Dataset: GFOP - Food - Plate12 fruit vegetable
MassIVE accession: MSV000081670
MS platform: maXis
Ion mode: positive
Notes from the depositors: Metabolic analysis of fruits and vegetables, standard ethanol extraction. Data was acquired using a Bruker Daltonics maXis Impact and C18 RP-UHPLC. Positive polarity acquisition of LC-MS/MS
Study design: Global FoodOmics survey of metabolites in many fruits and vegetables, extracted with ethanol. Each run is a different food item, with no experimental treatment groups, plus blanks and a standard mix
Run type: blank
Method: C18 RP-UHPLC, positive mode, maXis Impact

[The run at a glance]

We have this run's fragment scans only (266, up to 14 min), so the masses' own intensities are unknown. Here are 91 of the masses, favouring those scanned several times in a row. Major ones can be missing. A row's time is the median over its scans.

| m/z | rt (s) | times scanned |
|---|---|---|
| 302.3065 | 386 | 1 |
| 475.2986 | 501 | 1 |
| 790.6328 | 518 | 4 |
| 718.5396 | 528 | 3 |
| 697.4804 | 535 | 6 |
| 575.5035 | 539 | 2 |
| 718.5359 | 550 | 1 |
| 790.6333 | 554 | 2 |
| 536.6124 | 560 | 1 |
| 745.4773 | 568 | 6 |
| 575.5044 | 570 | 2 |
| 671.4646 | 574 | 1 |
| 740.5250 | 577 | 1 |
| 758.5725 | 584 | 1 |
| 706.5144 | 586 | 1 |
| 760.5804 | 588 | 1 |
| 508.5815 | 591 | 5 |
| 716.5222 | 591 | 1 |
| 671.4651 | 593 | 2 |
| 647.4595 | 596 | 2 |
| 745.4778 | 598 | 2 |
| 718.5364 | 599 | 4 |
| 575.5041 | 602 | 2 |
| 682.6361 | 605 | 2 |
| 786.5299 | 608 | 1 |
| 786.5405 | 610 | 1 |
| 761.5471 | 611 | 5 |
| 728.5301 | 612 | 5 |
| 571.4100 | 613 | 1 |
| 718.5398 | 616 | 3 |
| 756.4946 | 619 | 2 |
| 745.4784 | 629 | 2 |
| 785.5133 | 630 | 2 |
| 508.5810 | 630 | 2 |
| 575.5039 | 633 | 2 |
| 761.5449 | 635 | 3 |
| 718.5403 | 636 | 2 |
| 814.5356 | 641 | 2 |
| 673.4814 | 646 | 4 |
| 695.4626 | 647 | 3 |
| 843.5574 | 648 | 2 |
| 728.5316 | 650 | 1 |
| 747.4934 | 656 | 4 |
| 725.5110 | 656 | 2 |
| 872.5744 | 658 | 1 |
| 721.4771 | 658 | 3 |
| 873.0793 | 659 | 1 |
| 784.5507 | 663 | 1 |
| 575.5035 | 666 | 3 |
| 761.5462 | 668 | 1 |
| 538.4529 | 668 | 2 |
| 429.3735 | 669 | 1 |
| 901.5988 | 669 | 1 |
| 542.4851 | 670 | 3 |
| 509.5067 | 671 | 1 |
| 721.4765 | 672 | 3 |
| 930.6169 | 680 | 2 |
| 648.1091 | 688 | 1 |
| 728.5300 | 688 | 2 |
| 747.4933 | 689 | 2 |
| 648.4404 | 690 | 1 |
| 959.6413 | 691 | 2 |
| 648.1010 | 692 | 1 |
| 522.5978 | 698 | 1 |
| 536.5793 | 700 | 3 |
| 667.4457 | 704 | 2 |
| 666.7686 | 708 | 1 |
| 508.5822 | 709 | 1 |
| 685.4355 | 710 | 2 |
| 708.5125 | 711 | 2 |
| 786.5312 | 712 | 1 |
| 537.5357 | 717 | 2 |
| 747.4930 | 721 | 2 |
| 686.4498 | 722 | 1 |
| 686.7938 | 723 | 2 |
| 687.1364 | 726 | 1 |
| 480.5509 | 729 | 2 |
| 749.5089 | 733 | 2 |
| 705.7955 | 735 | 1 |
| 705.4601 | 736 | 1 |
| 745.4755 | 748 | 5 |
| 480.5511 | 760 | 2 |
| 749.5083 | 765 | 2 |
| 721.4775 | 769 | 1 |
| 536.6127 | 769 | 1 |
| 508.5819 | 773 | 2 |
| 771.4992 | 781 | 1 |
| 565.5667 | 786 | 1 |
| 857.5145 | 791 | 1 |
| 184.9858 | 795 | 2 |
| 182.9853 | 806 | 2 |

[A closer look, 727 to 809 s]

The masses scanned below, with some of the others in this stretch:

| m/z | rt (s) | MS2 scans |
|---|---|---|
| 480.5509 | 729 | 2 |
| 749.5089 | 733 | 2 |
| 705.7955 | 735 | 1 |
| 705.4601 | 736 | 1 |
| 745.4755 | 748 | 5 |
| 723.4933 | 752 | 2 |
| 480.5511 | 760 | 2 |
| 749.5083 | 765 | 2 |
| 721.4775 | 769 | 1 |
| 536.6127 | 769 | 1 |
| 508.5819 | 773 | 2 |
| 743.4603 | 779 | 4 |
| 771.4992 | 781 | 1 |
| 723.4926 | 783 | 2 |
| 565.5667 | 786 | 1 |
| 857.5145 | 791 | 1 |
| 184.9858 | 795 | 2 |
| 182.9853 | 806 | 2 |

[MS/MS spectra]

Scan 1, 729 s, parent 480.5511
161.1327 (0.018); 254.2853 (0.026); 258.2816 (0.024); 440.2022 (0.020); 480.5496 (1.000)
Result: Best ion formula, uncertain: C33H70N+.

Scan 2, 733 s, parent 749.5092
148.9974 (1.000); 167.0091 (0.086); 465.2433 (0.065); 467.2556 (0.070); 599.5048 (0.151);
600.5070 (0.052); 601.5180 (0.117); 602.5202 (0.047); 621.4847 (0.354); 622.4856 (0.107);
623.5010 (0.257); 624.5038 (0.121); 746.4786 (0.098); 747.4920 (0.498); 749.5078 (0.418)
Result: Ion C41H75NaO8P+, likely [M+Na]+ of C41H75O8P; structure open. Class: Glycerophospholipids.
Peaks: 749.5078 = C41H75NaO8P+ precursor | 148.9974 = C2H7NaO4P+

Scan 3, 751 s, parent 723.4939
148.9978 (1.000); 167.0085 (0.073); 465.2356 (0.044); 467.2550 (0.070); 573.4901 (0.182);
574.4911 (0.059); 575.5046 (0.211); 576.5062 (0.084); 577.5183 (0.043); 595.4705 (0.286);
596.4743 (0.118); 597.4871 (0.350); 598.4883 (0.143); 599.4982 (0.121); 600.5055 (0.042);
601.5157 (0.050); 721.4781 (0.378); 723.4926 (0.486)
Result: Ranked ion formulas (unconfirmed): C39H73NaO8P+ 0.31. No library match.

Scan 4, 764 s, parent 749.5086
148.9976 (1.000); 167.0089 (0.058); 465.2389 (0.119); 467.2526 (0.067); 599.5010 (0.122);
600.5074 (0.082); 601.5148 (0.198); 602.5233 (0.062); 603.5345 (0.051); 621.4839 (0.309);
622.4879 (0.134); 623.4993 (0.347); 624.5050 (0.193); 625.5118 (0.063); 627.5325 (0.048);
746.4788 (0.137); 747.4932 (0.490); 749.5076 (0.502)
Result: Ion C41H75NaO8P+, likely [M+Na]+ of C41H75O8P; structure open. Class: Glycerophospholipids.
Peaks: 749.5076 = C41H75NaO8P+ precursor | 627.5325 = C39H72NaO4+ | 465.2389 = C23H39NaO6P+ | 167.0089 = C2H9NaO5P+ | 148.9976 = C2H7NaO4P+

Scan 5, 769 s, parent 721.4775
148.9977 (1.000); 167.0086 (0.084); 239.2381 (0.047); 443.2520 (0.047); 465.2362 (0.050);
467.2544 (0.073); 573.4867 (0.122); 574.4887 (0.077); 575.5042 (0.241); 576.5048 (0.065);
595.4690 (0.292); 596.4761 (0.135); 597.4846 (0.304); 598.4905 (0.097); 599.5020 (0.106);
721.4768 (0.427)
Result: Ion C39H71NaO8P+, likely [M+Na]+ of C39H71O8P; structure open. Class: Glycerophospholipids.
Peaks: 721.4768 = C39H71NaO8P+ precursor | 599.5020 = C37H68NaO4+ | 597.4846 = C37H66NaO4+ | 465.2362 = C23H39NaO6P+ | 443.2520 = C21H41NaO6P+ | 239.2381 = C16H31O+ | 167.0086 = C2H9NaO5P+ | 148.9977 = C2H7NaO4P+

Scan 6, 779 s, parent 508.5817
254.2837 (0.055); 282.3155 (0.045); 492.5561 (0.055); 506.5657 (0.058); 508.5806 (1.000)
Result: Ion C35H74N+, likely [M]+ of C35H74N; structure open.

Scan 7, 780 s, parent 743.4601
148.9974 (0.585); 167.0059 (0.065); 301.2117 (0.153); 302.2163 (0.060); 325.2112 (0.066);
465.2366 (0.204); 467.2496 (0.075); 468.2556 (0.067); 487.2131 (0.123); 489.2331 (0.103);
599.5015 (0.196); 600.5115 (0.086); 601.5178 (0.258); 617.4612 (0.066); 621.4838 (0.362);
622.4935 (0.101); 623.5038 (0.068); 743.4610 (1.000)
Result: Ion C41H69NaO8P+, likely [M+Na]+ of C41H69O8P; structure open. Class: Glycerophospholipids. A better scan would help confirm this.
Peaks: 743.4610 = C41H69NaO8P+ precursor | 623.5038 = C39H68NaO4+ | 622.4935 = C39H67NaO4+• | 621.4838 = C39H66NaO4+ | 601.5178 = C39H69O4+ | 465.2366 = C23H39NaO6P+ | 148.9974 = C2H7NaO4P+
Ranked candidates for C41H69O8P [M+Na]+: CCC=CCC=CCC=CCCCCCCCC(=O)OCC(COP(=O)(O)OCC)OC(=O)CCCCCCCC=CCC=CCC=CCC (0.42) | CCC=CCC=CCC=CCCCCCCCCCC(=O)OC(COC(=O)CCCCCC=CCC=CCC=CCC)COP(=O)(O)OCC (0.09) | not listed (0.49)

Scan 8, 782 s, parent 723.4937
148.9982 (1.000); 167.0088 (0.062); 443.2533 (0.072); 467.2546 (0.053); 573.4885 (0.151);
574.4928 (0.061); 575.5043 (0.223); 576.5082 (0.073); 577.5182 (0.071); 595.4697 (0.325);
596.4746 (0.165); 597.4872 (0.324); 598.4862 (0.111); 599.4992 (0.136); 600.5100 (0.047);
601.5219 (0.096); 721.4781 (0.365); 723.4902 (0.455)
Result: Tentatively 1-palmitoyl-2-linoleoyl-glycero-3-phosphoethanol, CCCCCC=CCC=CCCCCCCCC(=O)OC(COC(=O)CCCCCCCCCCCCCCC)COP(=O)(O)OCC or a related isomer (C39H73O8P, [M+Na]+). Class: Glycerophospholipids. Another ion of the same compound would help confirm this.
Peaks: 723.4902 = C39H73NaO8P+ precursor | 599.4992 = C37H68NaO4+ | 467.2546 = C23H41NaO6P+ | 167.0088 = C2H9NaO5P+ | 148.9982 = C2H7NaO4P+

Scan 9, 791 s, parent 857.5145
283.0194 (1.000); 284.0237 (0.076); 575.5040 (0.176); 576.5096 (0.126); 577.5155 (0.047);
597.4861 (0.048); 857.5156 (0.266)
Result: Ion C43H79NaO13P+, likely [M+Na]+ of C43H79O13P; structure open. Class: Glycerophospholipids.
Peaks: 857.5156 = C43H79NaO13P+ precursor | 283.0194 = C6H13NaO9P+

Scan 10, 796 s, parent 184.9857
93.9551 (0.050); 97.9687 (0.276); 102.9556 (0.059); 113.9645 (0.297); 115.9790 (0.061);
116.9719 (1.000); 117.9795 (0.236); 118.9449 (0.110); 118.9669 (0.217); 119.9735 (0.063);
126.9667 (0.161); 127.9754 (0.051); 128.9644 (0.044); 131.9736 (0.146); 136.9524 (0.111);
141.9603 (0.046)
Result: Likely inorganic or metal-containing ion.

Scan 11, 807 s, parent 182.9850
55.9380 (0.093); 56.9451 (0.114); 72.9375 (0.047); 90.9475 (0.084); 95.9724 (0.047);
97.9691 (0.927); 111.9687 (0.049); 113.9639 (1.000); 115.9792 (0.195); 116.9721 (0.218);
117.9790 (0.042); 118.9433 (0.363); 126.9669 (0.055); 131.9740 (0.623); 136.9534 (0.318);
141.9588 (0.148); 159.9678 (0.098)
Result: Likely inorganic or metal-containing ion.

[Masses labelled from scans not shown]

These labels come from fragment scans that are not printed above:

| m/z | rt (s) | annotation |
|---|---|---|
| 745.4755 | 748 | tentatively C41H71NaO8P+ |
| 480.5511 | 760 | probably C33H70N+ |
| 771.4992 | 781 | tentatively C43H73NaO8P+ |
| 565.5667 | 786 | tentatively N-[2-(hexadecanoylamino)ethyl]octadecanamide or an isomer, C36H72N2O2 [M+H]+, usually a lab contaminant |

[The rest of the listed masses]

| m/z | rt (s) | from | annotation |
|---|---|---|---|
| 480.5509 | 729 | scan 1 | tentatively C33H70N+ |
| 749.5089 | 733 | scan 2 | probably C41H75O8P [M+Na]+ |
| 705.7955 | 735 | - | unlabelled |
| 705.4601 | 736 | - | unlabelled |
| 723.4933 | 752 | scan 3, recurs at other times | unlabelled (perhaps background, or a peak's tail) |
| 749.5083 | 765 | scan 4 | probably C41H75O8P [M+Na]+ |
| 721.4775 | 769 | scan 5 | probably C39H71O8P [M+Na]+ |
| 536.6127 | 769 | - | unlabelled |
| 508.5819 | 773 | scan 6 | probably C35H74N [M]+ |
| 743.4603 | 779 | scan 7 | probably C41H69O8P [M+Na]+ |
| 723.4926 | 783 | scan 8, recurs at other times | tentatively 1-palmitoyl-2-linoleoyl-glycero-3-phosphoethanol or an isomer, C39H73O8P [M+Na]+ (perhaps background, or a peak's tail) |
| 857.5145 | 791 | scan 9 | probably C43H79O13P [M+Na]+ |
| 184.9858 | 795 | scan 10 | probably an inorganic or metal-containing ion |
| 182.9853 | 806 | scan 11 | probably an inorganic or metal-containing ion |